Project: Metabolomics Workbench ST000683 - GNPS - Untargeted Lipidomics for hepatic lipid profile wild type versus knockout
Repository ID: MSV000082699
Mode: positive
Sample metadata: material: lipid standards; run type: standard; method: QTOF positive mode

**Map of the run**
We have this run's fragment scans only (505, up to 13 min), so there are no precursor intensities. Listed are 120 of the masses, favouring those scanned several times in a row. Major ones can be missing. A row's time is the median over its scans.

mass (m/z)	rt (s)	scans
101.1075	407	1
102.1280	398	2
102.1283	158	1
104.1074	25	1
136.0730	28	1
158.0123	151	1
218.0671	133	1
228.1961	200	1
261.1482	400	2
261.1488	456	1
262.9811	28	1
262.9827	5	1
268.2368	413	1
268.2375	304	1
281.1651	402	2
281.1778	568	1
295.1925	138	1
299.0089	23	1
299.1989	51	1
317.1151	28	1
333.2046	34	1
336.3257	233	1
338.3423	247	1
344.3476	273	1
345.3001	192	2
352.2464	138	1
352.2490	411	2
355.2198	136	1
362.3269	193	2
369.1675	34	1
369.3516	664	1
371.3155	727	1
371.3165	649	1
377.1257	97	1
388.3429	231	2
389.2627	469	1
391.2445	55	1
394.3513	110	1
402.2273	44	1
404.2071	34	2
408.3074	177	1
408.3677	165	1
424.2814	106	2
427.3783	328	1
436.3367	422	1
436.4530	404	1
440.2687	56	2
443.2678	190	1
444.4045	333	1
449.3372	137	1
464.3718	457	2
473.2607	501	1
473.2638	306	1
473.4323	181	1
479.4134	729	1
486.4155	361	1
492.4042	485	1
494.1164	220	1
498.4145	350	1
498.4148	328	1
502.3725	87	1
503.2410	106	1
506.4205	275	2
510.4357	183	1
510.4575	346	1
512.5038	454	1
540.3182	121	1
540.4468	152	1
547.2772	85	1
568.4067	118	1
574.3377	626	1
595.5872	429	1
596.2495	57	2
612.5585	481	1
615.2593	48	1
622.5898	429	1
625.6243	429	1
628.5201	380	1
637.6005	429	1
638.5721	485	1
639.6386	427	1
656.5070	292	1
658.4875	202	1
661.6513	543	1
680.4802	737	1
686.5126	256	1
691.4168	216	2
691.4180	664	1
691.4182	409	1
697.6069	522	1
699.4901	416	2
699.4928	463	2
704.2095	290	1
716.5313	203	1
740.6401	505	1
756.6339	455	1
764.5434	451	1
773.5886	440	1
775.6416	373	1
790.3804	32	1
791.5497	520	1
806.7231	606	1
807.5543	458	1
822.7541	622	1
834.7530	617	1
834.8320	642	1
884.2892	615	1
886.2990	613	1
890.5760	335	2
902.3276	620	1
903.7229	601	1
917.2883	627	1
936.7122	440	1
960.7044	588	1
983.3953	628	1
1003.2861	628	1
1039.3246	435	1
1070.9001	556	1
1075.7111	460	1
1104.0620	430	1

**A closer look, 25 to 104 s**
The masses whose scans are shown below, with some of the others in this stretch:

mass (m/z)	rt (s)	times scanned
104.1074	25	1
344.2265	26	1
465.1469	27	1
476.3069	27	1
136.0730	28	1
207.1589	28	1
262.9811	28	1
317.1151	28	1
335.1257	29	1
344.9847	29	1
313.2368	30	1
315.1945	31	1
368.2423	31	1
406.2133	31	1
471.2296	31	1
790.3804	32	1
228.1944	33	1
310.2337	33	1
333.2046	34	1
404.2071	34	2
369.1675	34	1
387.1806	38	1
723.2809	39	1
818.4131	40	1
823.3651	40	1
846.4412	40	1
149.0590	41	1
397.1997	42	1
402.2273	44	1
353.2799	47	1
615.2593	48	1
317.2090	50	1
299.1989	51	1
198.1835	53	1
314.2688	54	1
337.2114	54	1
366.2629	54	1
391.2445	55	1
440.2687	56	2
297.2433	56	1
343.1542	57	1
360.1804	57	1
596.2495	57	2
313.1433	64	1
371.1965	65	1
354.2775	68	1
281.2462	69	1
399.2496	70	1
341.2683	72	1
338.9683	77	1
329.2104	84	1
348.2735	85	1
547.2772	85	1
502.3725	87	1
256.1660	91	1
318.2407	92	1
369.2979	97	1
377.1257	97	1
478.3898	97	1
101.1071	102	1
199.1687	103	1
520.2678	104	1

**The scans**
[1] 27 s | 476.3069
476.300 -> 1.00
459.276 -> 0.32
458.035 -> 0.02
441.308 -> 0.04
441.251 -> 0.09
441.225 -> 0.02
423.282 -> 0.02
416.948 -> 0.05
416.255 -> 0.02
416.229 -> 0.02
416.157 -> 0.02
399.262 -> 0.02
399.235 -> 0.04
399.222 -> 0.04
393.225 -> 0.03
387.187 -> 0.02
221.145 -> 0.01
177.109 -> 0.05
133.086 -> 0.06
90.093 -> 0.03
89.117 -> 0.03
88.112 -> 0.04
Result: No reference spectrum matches. No confident formula. By mass alone: 90.093 C4H12NO+, 88.112 C5H14N+.

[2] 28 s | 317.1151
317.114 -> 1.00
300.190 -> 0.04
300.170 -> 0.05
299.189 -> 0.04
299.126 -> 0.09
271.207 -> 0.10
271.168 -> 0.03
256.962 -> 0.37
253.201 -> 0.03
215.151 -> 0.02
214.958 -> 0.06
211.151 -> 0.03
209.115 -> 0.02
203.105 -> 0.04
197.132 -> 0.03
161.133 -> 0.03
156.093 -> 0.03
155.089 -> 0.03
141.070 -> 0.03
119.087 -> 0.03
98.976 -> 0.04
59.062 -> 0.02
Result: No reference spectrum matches. No confident formula. By mass alone: 161.133 C12H17+, 141.070 C11H9+, 119.087 C9H11+, 59.062 C2H7N2+.

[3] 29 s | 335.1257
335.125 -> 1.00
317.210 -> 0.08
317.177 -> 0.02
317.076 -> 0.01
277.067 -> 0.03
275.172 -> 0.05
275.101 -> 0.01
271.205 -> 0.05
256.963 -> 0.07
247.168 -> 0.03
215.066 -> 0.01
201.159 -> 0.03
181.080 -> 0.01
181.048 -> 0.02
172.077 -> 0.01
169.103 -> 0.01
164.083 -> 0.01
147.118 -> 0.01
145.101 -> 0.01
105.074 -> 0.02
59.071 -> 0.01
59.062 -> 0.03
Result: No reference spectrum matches. No confident formula. By mass alone: 147.118 C11H15+.

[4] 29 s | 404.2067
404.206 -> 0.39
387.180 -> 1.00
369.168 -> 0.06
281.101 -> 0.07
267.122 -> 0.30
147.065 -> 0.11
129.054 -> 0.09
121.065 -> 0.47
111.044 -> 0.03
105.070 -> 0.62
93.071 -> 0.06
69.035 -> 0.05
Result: Ion C22H30NO6+, likely [M+NH4]+ of C22H26O6; structure open. (p = 0.99).
Possible structures for C22H26O6 [M+NH4]+ (probability):
47% Cc1ccc(C2OC3COC(c4ccc(C)cc4)OC3C(C(O)CO)O2)cc1
6% Cc1cccc(C2OC3COC(c4cccc(C)c4)OC3C(C(O)CO)O2)c1
5% Cc1ccccc1C1OC2COC(c3ccccc3C)OC2C(C(O)CO)O1
4% Cc1ccc(C2OCC(C3OC(c4ccc(C)cc4)OC3C(O)CO)O2)cc1
38% none of these
Peak assignments:
404.206 = C22H30NO6+ (precursor)
387.180 = C22H27O6+ (loss of NH3)
369.168 = C22H25O5+ (loss of H2O + NH3)
281.101 = C14H17O6+ (loss of C8H13N)
267.122 = C14H19O5+ (loss of C8H11NO)
147.065 = C6H11O4+
129.054 = C6H9O3+
121.065 = C8H9O+
105.070 = C8H9+
93.071 = C7H9+

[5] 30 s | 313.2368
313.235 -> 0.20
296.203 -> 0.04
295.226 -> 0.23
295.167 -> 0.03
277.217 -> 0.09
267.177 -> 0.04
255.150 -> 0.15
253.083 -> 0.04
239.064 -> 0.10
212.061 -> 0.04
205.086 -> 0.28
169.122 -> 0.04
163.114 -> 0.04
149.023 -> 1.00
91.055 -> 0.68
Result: Best ion formula, uncertain: C18H33O4+. This spectrum alone may not be enough to confirm it.

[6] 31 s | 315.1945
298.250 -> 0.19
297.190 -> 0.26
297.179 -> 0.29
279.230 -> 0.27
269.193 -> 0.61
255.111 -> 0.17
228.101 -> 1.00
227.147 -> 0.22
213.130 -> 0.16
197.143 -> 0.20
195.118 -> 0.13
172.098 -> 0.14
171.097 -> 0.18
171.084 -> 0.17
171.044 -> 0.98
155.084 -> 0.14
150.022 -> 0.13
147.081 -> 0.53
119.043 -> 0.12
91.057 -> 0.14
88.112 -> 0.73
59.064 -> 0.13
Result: Ion C20H27O3+, likely [M+H]+ of C20H26O3; structure open.

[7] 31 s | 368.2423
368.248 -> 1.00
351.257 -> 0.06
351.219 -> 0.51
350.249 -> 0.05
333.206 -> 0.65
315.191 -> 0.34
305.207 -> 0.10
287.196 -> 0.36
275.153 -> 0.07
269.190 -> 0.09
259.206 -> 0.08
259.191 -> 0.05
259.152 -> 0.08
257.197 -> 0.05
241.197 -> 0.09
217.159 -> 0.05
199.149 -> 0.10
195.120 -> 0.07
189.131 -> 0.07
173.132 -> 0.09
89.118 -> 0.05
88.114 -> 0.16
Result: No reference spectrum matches. No confident formula. Precursor loses H2O + NH3 to 333.206. By mass alone: 173.132 C13H17+.

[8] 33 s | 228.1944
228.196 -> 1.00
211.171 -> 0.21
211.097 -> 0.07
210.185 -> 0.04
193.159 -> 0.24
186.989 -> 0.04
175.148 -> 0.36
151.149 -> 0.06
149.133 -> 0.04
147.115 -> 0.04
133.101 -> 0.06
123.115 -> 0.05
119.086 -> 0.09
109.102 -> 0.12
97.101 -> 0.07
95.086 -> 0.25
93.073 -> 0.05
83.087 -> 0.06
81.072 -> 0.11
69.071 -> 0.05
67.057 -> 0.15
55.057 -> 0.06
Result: Formula only (level 4): ion C13H26NO2+; adduct uncertain.
Peak assignments:
228.196 = C13H26NO2+ (precursor)
211.171 = C13H23O2+ (loss of NH3)
210.185 = C13H24NO+ (loss of H2O)
193.159 = C13H21O+ (loss of H2O + NH3)
175.148 = C13H19+ (loss of 2 H2O + NH3)
151.149 = C11H19+ (loss of C2H7NO2)
149.133 = C11H17+
133.101 = C10H13+
119.086 = C9H11+
109.102 = C8H13+ (loss of C5H13NO2)
97.101 = C7H13+ (loss of C6H13NO2)
95.086 = C7H11+ (loss of C6H15NO2)
83.087 = C6H11+ (loss of C7H15NO2)
69.071 = C5H9+ (loss of C8H17NO2)

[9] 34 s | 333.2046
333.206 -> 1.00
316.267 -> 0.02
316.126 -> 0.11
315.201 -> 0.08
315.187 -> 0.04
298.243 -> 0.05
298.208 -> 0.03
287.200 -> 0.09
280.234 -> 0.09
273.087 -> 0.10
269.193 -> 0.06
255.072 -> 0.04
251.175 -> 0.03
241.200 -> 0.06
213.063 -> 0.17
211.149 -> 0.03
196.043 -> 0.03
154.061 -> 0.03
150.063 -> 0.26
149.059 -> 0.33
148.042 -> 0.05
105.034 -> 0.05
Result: Ion C20H29O4+, likely [M+H]+ of C20H28O4; structure open.

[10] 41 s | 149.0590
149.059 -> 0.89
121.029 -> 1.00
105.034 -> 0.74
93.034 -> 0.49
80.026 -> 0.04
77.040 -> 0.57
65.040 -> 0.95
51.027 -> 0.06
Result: The ion is C9H9O2+. (p = 1.00).
Possible structures (probability):
39% 2-Hydroxyethyl benzoate, O=C(OCCO)c1ccccc1 as [M+H-H2O]+
6% 2-phenyl-1,3-dioxolan-2-ol, OC1(c2ccccc2)OCCO1 as [M+H-H2O]+
6% Vinyl benzoate, C=COC(=O)c1ccccc1 as [M+H]+
4% Cinnamic acid, O=C(O)C=Cc1ccccc1 as [M+H]+
45% none of these
Peak assignments:
149.059 = C9H9O2+ (precursor)
121.029 = C7H5O2+ (loss of C2H4)
105.034 = C7H5O+ (loss of C2H4O)
93.034 = C6H5O+ (loss of C3H4O)
77.040 = C6H5+ (loss of C3H4O2)

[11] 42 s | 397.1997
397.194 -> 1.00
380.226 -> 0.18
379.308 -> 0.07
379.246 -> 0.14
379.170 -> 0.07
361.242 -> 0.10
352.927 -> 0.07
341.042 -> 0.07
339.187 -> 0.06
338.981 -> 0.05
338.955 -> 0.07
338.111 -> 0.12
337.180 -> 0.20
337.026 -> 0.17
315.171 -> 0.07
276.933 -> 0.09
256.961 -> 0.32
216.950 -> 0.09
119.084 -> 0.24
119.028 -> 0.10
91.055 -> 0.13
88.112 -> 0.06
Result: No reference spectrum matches. No confident formula. Precursor loses C2H4O2 to 337.180. By mass alone: 91.055 C7H7+, 88.112 C5H14N+.

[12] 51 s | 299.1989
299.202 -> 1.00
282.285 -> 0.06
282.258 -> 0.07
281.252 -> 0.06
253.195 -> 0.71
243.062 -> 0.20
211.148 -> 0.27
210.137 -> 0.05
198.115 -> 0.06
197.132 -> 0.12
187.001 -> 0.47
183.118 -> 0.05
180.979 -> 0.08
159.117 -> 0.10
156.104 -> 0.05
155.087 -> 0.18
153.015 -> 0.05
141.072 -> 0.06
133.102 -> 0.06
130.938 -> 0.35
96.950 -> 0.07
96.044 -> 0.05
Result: Ion C20H27O2+, likely [M+H]+ of C20H26O2; structure open. (p = 0.73).
Possible structures for C20H28O3 [M+H-H2O]+ (probability):
15% CC(C)c1ccc2c(c1)C(O)CC1C(C)(C(=O)O)CCCC21C
85% none of these
Peak assignments:
299.202 = C20H27O2+ (precursor)
253.195 = C19H25+ (loss of CH2O2)
211.148 = C16H19+ (loss of C4H8O2)
197.132 = C15H17+ (loss of C5H10O2)
183.118 = C14H15+ (loss of C6H12O2)
159.117 = C12H15+ (loss of C8H12O2)
155.087 = C12H11+ (loss of C8H16O2)
133.102 = C10H13+ (loss of C10H14O2)

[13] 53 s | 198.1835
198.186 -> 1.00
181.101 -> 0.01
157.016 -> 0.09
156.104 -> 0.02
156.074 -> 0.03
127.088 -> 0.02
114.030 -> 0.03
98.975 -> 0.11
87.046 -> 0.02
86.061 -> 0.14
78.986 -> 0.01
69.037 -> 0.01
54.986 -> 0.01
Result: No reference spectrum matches. No confident formula.

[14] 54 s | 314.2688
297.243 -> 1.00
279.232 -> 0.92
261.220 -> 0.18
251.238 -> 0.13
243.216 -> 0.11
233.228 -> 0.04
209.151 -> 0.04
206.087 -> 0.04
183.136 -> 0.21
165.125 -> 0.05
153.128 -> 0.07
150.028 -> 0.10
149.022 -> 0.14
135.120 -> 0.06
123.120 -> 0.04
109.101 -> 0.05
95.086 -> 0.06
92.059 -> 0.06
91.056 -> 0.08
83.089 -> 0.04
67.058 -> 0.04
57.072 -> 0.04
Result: Ion C18H36NO3+, likely [M+NH4]+ of C18H32O3; structure open. (p = 0.86).
Peak assignments:
297.243 = C18H33O3+ (loss of NH3)
279.232 = C18H31O2+ (loss of H2O + NH3)
261.220 = C18H29O+ (loss of 2 H2O + NH3)
251.238 = C17H31O+ (loss of CH5NO2)
153.128 = C10H17O+ (loss of C8H19NO2)
109.101 = C8H13+
95.086 = C7H11+

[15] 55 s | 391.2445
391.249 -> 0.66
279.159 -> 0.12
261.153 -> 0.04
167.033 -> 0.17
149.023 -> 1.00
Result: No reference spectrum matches. Tentative formulas, best first: C21H36NaO5+ 0.11.

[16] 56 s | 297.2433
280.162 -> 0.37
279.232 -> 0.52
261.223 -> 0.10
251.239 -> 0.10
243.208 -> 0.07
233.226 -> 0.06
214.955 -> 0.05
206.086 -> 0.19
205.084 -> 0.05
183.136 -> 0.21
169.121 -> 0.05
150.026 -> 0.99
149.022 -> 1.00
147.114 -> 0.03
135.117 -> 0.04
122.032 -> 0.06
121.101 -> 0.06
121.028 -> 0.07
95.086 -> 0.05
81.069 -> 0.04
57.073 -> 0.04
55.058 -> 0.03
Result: Elutes with scan 14, and the two masses fit one molecule, C18H32O3, as [M+NH4]+ there and [M+H]+ here. That would make the ion C18H33O3+.

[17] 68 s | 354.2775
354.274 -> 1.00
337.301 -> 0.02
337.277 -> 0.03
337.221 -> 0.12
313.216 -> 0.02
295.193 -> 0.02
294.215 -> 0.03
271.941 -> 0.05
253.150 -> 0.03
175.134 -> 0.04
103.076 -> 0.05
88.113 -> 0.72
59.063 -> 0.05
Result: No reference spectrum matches. Tentative formulas, best first: C24H36NO+ 0.30. By mass alone: 103.076 C5H11O2+, 88.113 C5H14N+.

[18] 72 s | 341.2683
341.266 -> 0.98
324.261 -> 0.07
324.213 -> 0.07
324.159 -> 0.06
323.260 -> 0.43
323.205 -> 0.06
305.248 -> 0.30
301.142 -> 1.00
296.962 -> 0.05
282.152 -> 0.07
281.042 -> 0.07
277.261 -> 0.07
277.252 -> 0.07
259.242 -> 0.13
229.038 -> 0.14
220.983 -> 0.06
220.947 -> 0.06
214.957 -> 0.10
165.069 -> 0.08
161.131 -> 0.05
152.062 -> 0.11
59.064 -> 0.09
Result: Ion C20H37O4+, likely [M+H]+ of C20H36O4; structure open.

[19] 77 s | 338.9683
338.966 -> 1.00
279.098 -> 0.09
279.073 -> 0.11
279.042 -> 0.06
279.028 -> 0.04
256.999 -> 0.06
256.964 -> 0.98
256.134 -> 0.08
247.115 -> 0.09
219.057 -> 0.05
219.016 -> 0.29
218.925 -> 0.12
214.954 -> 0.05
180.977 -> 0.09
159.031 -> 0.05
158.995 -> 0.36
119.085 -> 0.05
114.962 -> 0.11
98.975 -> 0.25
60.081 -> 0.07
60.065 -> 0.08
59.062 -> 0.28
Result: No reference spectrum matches. No confident formula. By mass alone: 119.085 C9H11+, 60.081 C3H10N+.

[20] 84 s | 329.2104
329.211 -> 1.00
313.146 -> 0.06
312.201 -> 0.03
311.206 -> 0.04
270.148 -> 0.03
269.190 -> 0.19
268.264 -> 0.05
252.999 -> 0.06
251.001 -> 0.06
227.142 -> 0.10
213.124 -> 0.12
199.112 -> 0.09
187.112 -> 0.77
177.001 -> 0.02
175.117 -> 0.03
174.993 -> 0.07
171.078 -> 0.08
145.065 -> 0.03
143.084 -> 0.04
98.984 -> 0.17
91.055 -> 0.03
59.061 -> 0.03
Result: Ion C21H29O3+, likely [M+H]+ of C21H28O3; structure open. (p = 0.90). Class: Prenol lipids.
Possible structures for C21H28O3 [M+H]+ (probability):
46% methyl 7-oxodehydroabietate, COC(=O)C1(C)CCCC2(C)c3ccc(C(C)C)cc3C(=O)CC12
11% COC(=O)C1(C)CCCC2(C)c3cc(O)c(C(C)C)cc3C=CC12
8% C=C(C)c1cc(O)cc2c1CCC1C(C)(C(=O)OC)CCCC21C
35% none of these
Peak assignments:
329.211 = C21H29O3+ (precursor)
269.190 = C19H25O+ (loss of C2H4O2)
227.142 = C16H19O+ (loss of C5H10O2)
199.112 = C14H15O+ (loss of C7H14O2)
187.112 = C13H15O+ (loss of C8H14O2)
145.065 = C10H9O+ (loss of C11H20O2)

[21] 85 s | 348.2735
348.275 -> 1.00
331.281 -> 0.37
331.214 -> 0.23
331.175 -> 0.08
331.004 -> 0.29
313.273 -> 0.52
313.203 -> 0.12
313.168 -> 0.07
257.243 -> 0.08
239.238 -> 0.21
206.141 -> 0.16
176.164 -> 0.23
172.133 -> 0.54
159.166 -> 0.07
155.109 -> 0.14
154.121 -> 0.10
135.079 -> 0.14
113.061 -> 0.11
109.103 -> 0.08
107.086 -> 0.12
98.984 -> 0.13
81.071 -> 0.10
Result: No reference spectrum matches. No confident formula. By mass alone: 113.061 C6H9O2+, 107.086 C8H11+.

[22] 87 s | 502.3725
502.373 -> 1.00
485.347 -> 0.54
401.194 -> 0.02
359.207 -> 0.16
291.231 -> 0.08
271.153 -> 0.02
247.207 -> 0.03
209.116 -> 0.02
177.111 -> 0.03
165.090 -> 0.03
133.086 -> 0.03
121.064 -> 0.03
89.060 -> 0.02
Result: Ion C27H52NO7+, likely [M+NH4]+ of C27H48O7; structure open. (p = 0.90). Class: Benzene and substituted derivatives.
Possible structures for C27H48O7 [M+NH4]+ (probability):
13% CCCCCCC(C)(C)c1ccc(OCCOCCOCCOCCOCCOCCO)cc1
12% CCCCCCCCCc1ccc(OCCOCCOCCOCCOCCOCCO)cc1
75% none of these
Peak assignments:
502.373 = C27H52NO7+ (precursor)
485.347 = C27H49O7+ (loss of NH3)
359.207 = C18H31O7+ (loss of C9H21N)
247.207 = C17H27O+
209.116 = C12H17O3+
165.090 = C10H13O2+
121.064 = C8H9O+

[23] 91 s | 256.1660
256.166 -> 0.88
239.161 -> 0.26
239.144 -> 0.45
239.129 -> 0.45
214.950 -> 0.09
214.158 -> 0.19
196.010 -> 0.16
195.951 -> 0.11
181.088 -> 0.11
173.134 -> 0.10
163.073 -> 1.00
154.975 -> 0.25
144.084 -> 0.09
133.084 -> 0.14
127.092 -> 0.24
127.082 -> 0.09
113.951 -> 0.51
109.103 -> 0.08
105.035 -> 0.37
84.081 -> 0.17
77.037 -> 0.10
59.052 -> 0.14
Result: Best ion formula, uncertain: C12H22N3O3+. This spectrum alone may not be enough to confirm it.

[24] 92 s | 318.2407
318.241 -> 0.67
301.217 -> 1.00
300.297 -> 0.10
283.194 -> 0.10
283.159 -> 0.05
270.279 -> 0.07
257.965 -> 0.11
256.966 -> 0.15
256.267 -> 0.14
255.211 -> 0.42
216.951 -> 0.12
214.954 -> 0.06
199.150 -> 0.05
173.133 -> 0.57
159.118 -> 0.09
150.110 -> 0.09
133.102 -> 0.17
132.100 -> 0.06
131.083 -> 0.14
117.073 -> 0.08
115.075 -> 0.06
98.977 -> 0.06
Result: Best ion formula, uncertain: C20H32NO2+. (p = 0.84).
Possible structures for C20H28O2 [M+NH4]+ (probability):
28% dehydroabietic acid, CC(C)c1ccc2c(c1)CCC1C(C)(C(=O)O)CCCC21C
72% none of these
Peak assignments:
318.241 = C20H32NO2+ (precursor)
301.217 = C20H29O2+ (loss of NH3)
255.211 = C19H27+ (loss of CH5NO2)
199.150 = C15H19+ (loss of C5H13NO2)
173.133 = C13H17+ (loss of C7H15NO2)
159.118 = C12H15+ (loss of C8H17NO2)
133.102 = C10H13+ (loss of C10H19NO2)
115.075 = C6H11O2+

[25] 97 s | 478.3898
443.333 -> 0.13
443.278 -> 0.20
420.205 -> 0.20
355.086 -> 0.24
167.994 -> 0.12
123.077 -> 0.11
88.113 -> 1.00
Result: Best ion formula, uncertain: C29H52NO4+. (p = 0.56). Class: Steroids and steroid derivatives.
Peak assignments:
88.113 = C5H14N+

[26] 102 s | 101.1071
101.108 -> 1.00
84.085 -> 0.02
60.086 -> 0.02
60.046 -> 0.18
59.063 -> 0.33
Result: Ion C5H13N2+, likely [M+H]+ of C5H12N2; structure open.

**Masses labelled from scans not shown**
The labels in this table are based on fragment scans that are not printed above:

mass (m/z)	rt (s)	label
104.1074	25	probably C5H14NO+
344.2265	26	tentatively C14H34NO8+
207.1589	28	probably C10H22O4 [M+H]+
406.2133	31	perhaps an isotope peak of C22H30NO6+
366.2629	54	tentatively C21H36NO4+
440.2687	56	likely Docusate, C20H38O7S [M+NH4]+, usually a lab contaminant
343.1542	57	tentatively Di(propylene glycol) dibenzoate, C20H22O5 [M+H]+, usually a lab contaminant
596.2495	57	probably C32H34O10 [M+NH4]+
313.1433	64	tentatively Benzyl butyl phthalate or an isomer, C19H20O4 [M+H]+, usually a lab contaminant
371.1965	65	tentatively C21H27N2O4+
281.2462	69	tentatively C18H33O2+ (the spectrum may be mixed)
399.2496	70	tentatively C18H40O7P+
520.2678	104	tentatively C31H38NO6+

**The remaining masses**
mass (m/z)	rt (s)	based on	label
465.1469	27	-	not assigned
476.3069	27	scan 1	not assigned
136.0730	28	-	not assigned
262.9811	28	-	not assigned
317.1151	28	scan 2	not assigned
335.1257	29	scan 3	not assigned
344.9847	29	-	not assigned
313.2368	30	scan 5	tentatively C18H33O4+
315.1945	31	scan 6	probably C20H26O3 [M+H]+
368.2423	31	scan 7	not assigned
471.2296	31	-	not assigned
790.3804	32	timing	probably [2M+NH4]+ of the molecule that gives 404.2071 (C22H26O6)
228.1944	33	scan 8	C13H26NO2+
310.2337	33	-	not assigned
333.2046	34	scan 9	probably C20H28O4 [M+H]+
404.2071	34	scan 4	probably C22H26O6 [M+NH4]+
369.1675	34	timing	probably [M+H-H2O]+ of the molecule that gives 404.2071 (C22H26O6)
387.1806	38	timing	probably [M+H]+ of the molecule that gives 404.2071 (C22H26O6)
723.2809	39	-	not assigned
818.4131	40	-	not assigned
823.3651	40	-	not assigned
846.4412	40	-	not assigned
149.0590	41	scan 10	C9H9O2+
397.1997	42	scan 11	not assigned
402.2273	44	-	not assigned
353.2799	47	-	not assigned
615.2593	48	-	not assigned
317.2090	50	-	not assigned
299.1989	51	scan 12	probably C20H26O2 [M+H]+
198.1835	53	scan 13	not assigned
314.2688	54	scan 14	probably C18H32O3 [M+NH4]+
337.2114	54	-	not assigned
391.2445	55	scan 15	not assigned
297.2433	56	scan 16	tentatively C18H33O3+
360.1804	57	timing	probably [M+NH4]+ of the molecule that gives 343.1542 (tentatively Di(propylene glycol) dibenzoate), usually a lab contaminant
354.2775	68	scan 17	not assigned
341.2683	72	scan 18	probably C20H36O4 [M+H]+
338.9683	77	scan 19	not assigned
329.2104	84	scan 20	probably C21H28O3 [M+H]+
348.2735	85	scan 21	not assigned
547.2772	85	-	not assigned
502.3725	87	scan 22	probably C27H48O7 [M+NH4]+
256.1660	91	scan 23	tentatively C12H22N3O3+
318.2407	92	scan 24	tentatively C20H32NO2+
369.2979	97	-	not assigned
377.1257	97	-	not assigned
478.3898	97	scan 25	tentatively C29H52NO4+
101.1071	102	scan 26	probably C5H12N2 [M+H]+
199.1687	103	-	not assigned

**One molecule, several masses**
- At 34 s, 4 masses probably come from one molecule, C22H26O6: 404.2071 [M+NH4]+, 387.1806 [M+H]+, 369.1675 [M+H-H2O]+ and 790.3804 [2M+NH4]+.
- At 57 s, 2 masses probably come from one molecule, tentatively Di(propylene glycol) dibenzoate (C20H22O5), usually a lab contaminant: 343.1542 [M+H]+ and 360.1804 [M+NH4]+.